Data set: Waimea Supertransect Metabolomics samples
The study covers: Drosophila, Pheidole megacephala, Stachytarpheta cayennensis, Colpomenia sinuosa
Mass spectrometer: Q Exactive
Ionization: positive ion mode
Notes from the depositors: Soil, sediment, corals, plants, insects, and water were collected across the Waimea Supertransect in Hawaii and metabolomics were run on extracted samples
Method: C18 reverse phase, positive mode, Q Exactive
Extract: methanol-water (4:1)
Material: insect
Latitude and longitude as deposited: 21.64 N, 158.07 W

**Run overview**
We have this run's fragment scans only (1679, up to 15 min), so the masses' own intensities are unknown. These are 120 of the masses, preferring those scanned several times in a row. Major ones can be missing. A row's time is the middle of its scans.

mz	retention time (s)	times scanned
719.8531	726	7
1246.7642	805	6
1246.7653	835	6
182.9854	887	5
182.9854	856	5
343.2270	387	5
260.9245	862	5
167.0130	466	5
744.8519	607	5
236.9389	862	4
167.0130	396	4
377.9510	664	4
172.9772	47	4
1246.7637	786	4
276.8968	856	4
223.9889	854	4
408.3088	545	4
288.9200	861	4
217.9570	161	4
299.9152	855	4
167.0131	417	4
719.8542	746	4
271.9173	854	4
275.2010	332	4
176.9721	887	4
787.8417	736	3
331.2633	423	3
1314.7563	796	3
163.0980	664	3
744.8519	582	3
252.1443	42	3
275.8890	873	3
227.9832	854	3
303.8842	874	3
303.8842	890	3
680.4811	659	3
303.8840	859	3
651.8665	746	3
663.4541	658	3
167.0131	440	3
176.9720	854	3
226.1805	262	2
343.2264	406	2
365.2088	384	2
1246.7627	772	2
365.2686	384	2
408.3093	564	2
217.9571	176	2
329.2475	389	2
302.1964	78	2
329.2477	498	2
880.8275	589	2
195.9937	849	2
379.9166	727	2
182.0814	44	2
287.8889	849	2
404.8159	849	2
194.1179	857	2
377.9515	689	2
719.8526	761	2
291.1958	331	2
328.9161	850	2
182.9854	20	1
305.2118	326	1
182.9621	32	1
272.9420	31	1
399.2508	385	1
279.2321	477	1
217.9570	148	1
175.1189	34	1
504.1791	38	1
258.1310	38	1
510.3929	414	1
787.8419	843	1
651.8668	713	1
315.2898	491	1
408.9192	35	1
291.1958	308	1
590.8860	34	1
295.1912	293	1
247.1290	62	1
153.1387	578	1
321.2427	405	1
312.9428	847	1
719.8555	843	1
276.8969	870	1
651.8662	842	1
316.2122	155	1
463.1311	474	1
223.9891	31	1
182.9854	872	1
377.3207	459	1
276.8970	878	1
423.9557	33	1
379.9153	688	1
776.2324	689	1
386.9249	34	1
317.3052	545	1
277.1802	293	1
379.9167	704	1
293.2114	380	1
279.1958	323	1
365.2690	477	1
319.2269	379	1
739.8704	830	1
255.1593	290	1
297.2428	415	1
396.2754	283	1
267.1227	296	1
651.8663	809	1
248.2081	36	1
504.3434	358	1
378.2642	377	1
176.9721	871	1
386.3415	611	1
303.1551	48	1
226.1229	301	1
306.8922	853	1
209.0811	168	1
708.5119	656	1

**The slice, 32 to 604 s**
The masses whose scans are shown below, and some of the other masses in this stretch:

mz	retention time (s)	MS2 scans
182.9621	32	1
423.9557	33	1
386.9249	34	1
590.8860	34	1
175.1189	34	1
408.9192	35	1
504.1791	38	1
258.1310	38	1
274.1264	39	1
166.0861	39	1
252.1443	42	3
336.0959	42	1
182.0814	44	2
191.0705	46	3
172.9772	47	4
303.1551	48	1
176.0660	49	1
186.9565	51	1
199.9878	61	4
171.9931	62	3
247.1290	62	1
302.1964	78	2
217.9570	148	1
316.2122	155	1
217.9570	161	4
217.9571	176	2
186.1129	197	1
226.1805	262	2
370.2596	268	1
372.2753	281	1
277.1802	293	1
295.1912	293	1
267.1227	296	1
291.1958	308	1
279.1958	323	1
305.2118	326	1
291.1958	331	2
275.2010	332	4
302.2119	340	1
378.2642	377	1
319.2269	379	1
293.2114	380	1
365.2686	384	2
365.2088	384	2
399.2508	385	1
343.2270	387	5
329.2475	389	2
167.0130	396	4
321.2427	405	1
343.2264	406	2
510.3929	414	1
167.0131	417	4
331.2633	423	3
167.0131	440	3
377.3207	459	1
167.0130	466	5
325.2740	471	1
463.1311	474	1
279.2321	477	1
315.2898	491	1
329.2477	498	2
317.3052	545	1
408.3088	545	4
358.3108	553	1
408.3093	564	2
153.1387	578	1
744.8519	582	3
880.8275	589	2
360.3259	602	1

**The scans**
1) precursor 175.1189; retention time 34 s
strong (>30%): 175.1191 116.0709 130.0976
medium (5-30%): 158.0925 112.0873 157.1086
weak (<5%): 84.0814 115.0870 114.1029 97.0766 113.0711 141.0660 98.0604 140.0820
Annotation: Ion formula C6H15N4O2+; adduct and structure open.
Peak formulas, by exact mass:
- 84.0814: C5H10N+
- 112.0873: C5H10N3+
- 116.0709: C5H10NO2+
- 130.0976: C5H12N3O+
- 157.1086: C6H13N4O+
- 158.0925: C6H12N3O2+
- 175.1191: C6H15N4O2+ (precursor)

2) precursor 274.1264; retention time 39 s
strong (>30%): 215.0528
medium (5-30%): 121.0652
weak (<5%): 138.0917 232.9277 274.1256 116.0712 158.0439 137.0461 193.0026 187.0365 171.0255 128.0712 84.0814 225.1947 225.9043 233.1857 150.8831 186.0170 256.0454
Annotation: Ion formula C10H21NNaO6+; adduct and structure open. Another ion of the same compound would help confirm this.
Peak formulas, by exact mass:
- 121.0652: C8H9O+
- 138.0917: C8H12NO+
- 215.0528: C7H12NaO6+
- 274.1256: C10H21NNaO6+ (precursor)

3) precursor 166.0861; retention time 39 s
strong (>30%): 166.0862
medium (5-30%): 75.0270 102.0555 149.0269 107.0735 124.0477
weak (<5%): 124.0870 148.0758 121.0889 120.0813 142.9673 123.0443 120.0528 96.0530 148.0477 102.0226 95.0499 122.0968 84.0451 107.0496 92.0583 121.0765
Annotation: Ion formula probably C9H12NO2+. This scan alone may not settle the call.

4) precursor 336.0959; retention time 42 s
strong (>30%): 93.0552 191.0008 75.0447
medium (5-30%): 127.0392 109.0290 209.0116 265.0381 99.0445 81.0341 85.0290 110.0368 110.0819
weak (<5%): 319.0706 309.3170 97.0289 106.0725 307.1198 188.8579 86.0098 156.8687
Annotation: [M+NH4]+ of C9H18O10S; a weak lead is O=S(=O)(O)CC1OC(OCC(O)CO)C(O)C(O)C1O or something close to it.
Peak formulas, by exact mass:
- 75.0447: C3H7O2+
- 81.0341: C5H5O+
- 85.0290: C4H5O2+
- 93.0552: C3H9O3+
- 97.0289: C5H5O2+
- 99.0445: C5H7O2+
- 109.0290: C6H5O2+
- 127.0392: C6H7O3+
- 191.0008: C6H7O5S+
- 209.0116: C6H9O6S+
- 265.0381: C9H13O7S+
- 319.0706: C9H19O10S+

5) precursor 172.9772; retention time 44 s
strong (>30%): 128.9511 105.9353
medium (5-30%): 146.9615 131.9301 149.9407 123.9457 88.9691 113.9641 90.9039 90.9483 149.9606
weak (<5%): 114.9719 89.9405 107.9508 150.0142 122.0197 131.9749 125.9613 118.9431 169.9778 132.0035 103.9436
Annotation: Likely inorganic or metal-containing ion.

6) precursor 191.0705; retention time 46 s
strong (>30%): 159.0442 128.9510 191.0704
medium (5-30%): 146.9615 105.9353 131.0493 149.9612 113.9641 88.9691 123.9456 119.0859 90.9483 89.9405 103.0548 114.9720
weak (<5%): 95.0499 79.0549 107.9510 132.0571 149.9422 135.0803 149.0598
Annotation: Ion formula C11H11O3+; adduct and structure open.

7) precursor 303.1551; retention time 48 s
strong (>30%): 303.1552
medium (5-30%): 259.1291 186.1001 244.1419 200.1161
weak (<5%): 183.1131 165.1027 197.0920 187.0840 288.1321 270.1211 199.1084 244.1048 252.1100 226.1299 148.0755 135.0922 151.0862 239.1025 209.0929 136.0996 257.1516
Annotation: C13H23N2O6+; most likely C13H22N2O6 as [M+H]+. No structure assigned. Class: Carboxylic acids and derivatives.
Ranked candidates for C13H22N2O6 [M+H]+:
- CN=C1CC(O)(CO)CC(NC(C(=O)O)C(C)O)=C1OC (39%)
- COC1=C(NCC(C)O)CC(O)(CO)CC1=NCC(=O)O (14%)
- Palythinol, COC1=C(NC(C)CO)CC(O)(CO)CC1=NCC(=O)O (10%)
- something else (37%)
Peak formulas, by exact mass:
- 135.0922: C8H11N2+
- 148.0755: C9H10NO+
- 165.1027: C9H13N2O+
- 183.1131: C9H15N2O2+
- 197.0920: C9H13N2O3+
- 199.1084: C9H15N2O3+
- 226.1299: C8H20NO6+
- 259.1291: C11H19N2O5+
- 303.1552: C13H23N2O6+ (precursor)

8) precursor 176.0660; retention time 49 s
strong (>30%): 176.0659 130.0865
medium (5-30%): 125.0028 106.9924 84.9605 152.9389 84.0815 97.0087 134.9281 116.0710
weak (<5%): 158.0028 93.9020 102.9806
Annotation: No confident formula. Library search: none.

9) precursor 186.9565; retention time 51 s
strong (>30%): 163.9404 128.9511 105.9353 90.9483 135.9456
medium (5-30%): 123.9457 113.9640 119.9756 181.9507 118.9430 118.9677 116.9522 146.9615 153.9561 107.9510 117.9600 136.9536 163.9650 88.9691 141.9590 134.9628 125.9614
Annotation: Likely inorganic or metal-containing ion.

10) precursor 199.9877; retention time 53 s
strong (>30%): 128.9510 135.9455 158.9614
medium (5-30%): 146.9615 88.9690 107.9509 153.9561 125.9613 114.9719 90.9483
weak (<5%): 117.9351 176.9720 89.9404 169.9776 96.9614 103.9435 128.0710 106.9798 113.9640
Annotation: Likely inorganic or metal-containing ion.

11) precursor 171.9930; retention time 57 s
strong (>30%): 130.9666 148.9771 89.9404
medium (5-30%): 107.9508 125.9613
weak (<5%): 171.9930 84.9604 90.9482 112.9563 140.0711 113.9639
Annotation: Likely inorganic or metal-containing ion.

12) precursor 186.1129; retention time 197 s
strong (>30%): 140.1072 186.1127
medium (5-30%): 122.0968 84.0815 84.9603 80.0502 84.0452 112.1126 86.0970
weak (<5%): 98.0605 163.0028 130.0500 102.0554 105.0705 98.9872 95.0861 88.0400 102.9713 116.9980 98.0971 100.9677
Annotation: C9H16NO3+; most likely C9H15NO3 as [M+H]+. No structure assigned. Class: Carboxylic acids and derivatives.
Peak formulas, by exact mass:
- 80.0502: C5H6N+
- 84.0452: C4H6NO+
- 84.0815: C5H10N+
- 86.0970: C5H12N+
- 112.1126: C7H14N+
- 122.0968: C8H12N+
- 140.1072: C8H14NO+
- 186.1127: C9H16NO3+ (precursor)

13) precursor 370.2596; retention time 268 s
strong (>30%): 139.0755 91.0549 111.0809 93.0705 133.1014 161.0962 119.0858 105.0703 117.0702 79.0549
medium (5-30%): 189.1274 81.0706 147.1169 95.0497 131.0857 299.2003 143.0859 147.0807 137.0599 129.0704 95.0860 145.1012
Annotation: Ion formula C20H36NO5+; adduct and structure open.
Peak formulas, by exact mass:
- 79.0549: C6H7+
- 81.0706: C6H9+
- 91.0549: C7H7+
- 93.0705: C7H9+
- 95.0497: C6H7O+
- 95.0860: C7H11+
- 105.0703: C8H9+
- 111.0809: C7H11O+
- 117.0702: C9H9+
- 119.0858: C9H11+
- 129.0704: C10H9+
- 131.0857: C10H11+
- 133.1014: C10H13+
- 137.0599: C8H9O2+
- 139.0755: C8H11O2+
- 143.0859: C11H11+
- 145.1012: C11H13+
- 147.0807: C10H11O+
- 147.1169: C11H15+
- 161.0962: C11H13O+
- 189.1274: C13H17O+

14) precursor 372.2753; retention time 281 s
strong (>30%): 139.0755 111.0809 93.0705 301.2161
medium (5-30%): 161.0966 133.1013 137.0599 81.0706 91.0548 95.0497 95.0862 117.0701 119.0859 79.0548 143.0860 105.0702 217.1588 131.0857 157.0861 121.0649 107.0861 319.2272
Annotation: C20H38NO5+; most likely C20H34O5 as [M+NH4]+. No structure assigned.
Peak formulas, by exact mass:
- 79.0548: C6H7+
- 81.0706: C6H9+
- 91.0548: C7H7+
- 93.0705: C7H9+
- 95.0497: C6H7O+
- 95.0862: C7H11+
- 105.0702: C8H9+
- 107.0861: C8H11+
- 111.0809: C7H11O+
- 117.0701: C9H9+
- 119.0859: C9H11+
- 121.0649: C8H9O+
- 131.0857: C10H11+
- 133.1013: C10H13+
- 137.0599: C8H9O2+
- 139.0755: C8H11O2+
- 143.0860: C11H11+
- 157.0861: C8H13O3+
- 161.0966: C11H13O+
- 301.2161: C20H29O2+
- 319.2272: C20H31O3+

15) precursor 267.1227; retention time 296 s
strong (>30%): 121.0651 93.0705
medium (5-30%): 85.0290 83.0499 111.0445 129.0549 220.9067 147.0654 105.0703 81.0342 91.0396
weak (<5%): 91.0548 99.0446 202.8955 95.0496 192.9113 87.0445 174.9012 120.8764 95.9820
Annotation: Ion formula C14H19O5+; adduct and structure open.
Peak formulas, by exact mass:
- 81.0342: C5H5O+
- 83.0499: C5H7O+
- 85.0290: C4H5O2+
- 91.0396: C3H7O3+
- 93.0705: C7H9+
- 105.0703: C8H9+
- 111.0445: C6H7O2+
- 121.0651: C8H9O+
- 129.0549: C6H9O3+
- 147.0654: C6H11O4+

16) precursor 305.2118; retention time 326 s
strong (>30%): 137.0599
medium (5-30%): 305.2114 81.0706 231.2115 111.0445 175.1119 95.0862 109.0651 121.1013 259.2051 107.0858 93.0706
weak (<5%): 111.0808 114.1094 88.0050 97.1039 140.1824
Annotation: Ion formula C19H29O3+; adduct and structure open.
Peak formulas, by exact mass:
- 81.0706: C6H9+
- 93.0706: C7H9+
- 95.0862: C7H11+
- 107.0858: C8H11+
- 109.0651: C7H9O+
- 111.0445: C6H7O2+
- 111.0808: C7H11O+
- 121.1013: C9H13+
- 137.0599: C8H9O2+
- 175.1119: C12H15O+
- 231.2115: C17H27+
- 305.2114: C19H29O3+ (precursor)

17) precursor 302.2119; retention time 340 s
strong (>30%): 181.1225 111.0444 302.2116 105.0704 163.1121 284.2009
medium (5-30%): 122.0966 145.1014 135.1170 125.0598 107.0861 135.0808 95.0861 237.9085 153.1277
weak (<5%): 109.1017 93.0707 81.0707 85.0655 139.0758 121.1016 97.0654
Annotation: C19H28NO2+; most likely C19H27NO2 as [M+H]+. No structure assigned.
Peak formulas, by exact mass:
- 81.0707: C6H9+
- 85.0655: C5H9O+
- 93.0707: C7H9+
- 95.0861: C7H11+
- 105.0704: C8H9+
- 107.0861: C8H11+
- 109.1017: C8H13+
- 111.0444: C6H7O2+
- 122.0966: C8H12N+
- 125.0598: C7H9O2+
- 135.0808: C9H11O+
- 135.1170: C10H15+
- 145.1014: C11H13+
- 153.1277: C10H17O+
- 163.1121: C11H15O+
- 181.1225: C11H17O2+
- 284.2009: C19H26NO+
- 302.2116: C19H28NO2+ (precursor)

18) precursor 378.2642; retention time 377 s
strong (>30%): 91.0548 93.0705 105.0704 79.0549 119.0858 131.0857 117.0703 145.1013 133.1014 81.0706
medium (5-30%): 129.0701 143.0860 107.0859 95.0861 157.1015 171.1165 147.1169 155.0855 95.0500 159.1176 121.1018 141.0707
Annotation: Ion formula C22H36NO4+; adduct and structure open.
Peak formulas, by exact mass:
- 79.0549: C6H7+
- 81.0706: C6H9+
- 91.0548: C7H7+
- 93.0705: C7H9+
- 95.0500: C6H7O+
- 95.0861: C7H11+
- 105.0704: C8H9+
- 107.0859: C8H11+
- 117.0703: C9H9+
- 119.0858: C9H11+
- 121.1018: C9H13+
- 129.0701: C10H9+
- 131.0857: C10H11+
- 133.1014: C10H13+
- 141.0707: C11H9+
- 143.0860: C11H11+
- 145.1013: C11H13+
- 147.1169: C11H15+
- 155.0855: C12H11+
- 157.1015: C12H13+
- 159.1176: C12H15+
- 171.1165: C13H15+

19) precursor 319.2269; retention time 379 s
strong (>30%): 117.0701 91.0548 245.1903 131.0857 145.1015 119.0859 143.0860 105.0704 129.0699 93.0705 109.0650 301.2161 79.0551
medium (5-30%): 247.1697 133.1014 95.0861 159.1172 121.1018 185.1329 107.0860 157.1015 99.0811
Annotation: Ion formula C20H31O3+; adduct and structure open.
Peak formulas, by exact mass:
- 79.0551: C6H7+
- 91.0548: C7H7+
- 93.0705: C7H9+
- 95.0861: C7H11+
- 99.0811: C6H11O+
- 105.0704: C8H9+
- 107.0860: C8H11+
- 109.0650: C7H9O+
- 117.0701: C9H9+
- 119.0859: C9H11+
- 121.1018: C9H13+
- 129.0699: C10H9+
- 131.0857: C10H11+
- 133.1014: C10H13+
- 143.0860: C11H11+
- 145.1015: C11H13+
- 157.1015: C12H13+
- 159.1172: C12H15+
- 185.1329: C14H17+
- 245.1903: C17H25O+
- 247.1697: C16H23O2+
- 301.2161: C20H29O2+

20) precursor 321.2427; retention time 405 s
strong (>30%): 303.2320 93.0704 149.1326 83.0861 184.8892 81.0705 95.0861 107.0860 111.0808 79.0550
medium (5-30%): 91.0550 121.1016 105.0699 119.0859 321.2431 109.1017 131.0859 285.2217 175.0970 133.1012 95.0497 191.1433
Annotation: C20H33O3+; most likely C20H32O3 as [M+H]+. No structure assigned.
Peak formulas, by exact mass:
- 79.0550: C6H7+
- 81.0705: C6H9+
- 83.0861: C6H11+
- 91.0550: C7H7+
- 93.0704: C7H9+
- 95.0497: C6H7O+
- 95.0861: C7H11+
- 105.0699: C8H9+
- 107.0860: C8H11+
- 109.1017: C8H13+
- 111.0808: C7H11O+
- 119.0859: C9H11+
- 121.1016: C9H13+
- 131.0859: C10H11+
- 133.1012: C10H13+
- 149.1326: C11H17+
- 191.1433: C13H19O+
- 285.2217: C20H29O+
- 303.2320: C20H31O2+
- 321.2431: C20H33O3+ (precursor)

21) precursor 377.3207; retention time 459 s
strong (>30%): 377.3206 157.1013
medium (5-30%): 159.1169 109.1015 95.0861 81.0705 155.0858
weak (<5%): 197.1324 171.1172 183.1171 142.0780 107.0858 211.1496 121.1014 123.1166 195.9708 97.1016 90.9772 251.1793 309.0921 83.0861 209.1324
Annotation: Ion formula C28H41+; adduct and structure open.
Peak formulas, by exact mass:
- 81.0705: C6H9+
- 95.0861: C7H11+
- 107.0858: C8H11+
- 109.1015: C8H13+
- 155.0858: C12H11+
- 157.1013: C12H13+
- 159.1169: C12H15+
- 171.1172: C13H15+
- 183.1171: C14H15+
- 197.1324: C15H17+
- 211.1496: C16H19+
- 377.3206: C28H41+ (precursor)

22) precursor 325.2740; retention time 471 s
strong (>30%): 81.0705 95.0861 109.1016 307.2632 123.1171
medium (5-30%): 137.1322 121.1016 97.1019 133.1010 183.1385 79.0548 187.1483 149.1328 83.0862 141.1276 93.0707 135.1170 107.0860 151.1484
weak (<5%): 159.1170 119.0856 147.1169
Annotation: Level 3: related to FA 20:2, with +O (+15.9949 Da). Formula C20H36O3, [M+H]+. Likely change: an extra oxygen (hydroxylated or oxidized form). Treat the relationship as a lead only.
Peak formulas, by exact mass:
- 79.0548: C6H7+
- 81.0705: C6H9+
- 83.0862: C6H11+
- 93.0707: C7H9+
- 95.0861: C7H11+
- 97.1019: C7H13+
- 107.0860: C8H11+
- 109.1016: C8H13+
- 119.0856: C9H11+
- 121.1016: C9H13+
- 123.1171: C9H15+
- 133.1010: C10H13+
- 135.1170: C10H15+
- 137.1322: C10H17+
- 147.1169: C11H15+
- 149.1328: C11H17+
- 151.1484: C11H19+
- 307.2632: C20H35O2+

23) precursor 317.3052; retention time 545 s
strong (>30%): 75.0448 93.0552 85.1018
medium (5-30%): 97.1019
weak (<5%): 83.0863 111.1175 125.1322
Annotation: [M+H]+ of MG O-16:0, C19H40O3.
Peak formulas, by exact mass:
- 75.0448: C3H7O2+
- 85.1018: C6H13+
- 93.0552: C3H9O3+
- 97.1019: C7H13+

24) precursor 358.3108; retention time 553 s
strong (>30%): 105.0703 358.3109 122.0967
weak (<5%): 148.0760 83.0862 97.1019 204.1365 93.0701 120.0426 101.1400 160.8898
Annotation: C24H40NO+; most likely C24H39NO as [M+H]+. No structure assigned.
Peak formulas, by exact mass:
- 83.0862: C6H11+
- 105.0703: C8H9+
- 122.0967: C8H12N+
- 148.0760: C9H10NO+
- 358.3109: C24H40NO+ (precursor)

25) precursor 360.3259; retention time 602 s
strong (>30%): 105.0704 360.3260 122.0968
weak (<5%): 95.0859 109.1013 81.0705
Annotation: C24H42NO+; most likely C24H41NO as [M+H]+. No structure assigned.
Peak formulas, by exact mass:
- 105.0704: C8H9+
- 122.0968: C8H12N+
- 360.3260: C24H42NO+ (precursor)

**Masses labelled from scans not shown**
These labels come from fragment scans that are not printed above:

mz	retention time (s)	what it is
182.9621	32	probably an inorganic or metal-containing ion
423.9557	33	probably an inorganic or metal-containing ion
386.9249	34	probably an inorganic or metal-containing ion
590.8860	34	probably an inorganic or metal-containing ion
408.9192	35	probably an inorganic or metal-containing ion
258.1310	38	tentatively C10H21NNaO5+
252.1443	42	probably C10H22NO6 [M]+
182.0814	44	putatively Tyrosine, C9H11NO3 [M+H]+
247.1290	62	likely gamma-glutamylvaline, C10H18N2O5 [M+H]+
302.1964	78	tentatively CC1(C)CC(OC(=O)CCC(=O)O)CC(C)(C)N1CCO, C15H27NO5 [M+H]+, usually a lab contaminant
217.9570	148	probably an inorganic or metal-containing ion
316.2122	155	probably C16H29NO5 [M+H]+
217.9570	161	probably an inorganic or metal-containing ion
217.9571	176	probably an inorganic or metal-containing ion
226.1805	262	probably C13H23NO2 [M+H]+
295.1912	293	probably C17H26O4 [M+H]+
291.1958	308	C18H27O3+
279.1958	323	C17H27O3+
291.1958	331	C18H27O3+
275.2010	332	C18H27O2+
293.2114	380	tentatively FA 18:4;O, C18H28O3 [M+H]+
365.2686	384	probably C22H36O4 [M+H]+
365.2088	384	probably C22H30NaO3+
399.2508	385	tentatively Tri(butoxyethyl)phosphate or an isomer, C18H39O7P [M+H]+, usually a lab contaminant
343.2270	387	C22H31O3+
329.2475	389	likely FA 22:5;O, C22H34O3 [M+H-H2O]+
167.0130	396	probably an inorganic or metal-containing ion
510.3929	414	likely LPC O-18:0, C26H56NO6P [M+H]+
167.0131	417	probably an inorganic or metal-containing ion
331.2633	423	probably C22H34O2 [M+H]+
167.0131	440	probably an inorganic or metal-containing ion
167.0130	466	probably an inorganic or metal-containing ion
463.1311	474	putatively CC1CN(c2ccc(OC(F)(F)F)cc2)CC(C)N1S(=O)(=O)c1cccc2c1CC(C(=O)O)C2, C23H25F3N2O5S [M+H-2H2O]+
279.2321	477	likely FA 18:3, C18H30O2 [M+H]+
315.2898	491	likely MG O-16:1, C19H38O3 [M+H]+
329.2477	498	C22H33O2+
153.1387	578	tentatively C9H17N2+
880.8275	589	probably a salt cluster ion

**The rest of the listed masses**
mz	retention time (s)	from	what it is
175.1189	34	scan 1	C6H15N4O2+
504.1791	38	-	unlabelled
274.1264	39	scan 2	probably C10H21NNaO6+
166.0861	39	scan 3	tentatively C9H12NO2+
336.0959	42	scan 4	tentatively O=S(=O)(O)CC1OC(OCC(O)CO)C(O)C(O)C1O or an isomer, C9H18O10S [M+NH4]+
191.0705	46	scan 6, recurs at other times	probably C11H11O3+ (perhaps background, or a peak's tail)
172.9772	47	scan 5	probably an inorganic or metal-containing ion
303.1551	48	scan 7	probably C13H22N2O6 [M+H]+
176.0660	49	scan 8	unlabelled
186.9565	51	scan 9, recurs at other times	probably an inorganic or metal-containing ion (perhaps background, or a peak's tail)
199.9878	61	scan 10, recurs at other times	probably an inorganic or metal-containing ion (perhaps background, or a peak's tail)
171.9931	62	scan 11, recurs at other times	probably an inorganic or metal-containing ion (perhaps background, or a peak's tail)
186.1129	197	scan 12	probably C9H15NO3 [M+H]+
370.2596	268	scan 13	C20H36NO5+
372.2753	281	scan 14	probably C20H34O5 [M+NH4]+
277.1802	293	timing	probably [M+H-H2O]+ of the molecule that gives 295.1912 (C17H26O4)
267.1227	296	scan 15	C14H19O5+
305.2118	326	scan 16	C19H29O3+
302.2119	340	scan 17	probably C19H27NO2 [M+H]+
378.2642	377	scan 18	C22H36NO4+
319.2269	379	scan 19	C20H31O3+
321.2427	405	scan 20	probably C20H32O3 [M+H]+
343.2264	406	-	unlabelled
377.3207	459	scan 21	C28H41+
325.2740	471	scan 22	probably C20H36O3 [M+H]+
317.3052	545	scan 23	MG O-16:0, C19H40O3 [M+H]+
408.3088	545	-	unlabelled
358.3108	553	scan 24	probably C24H39NO [M+H]+
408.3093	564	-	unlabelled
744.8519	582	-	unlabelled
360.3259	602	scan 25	probably C24H41NO [M+H]+

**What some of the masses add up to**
- At 293 s, 2 masses probably come from one molecule, C17H26O4: 295.1912 [M+H]+ and 277.1802 [M+H-H2O]+.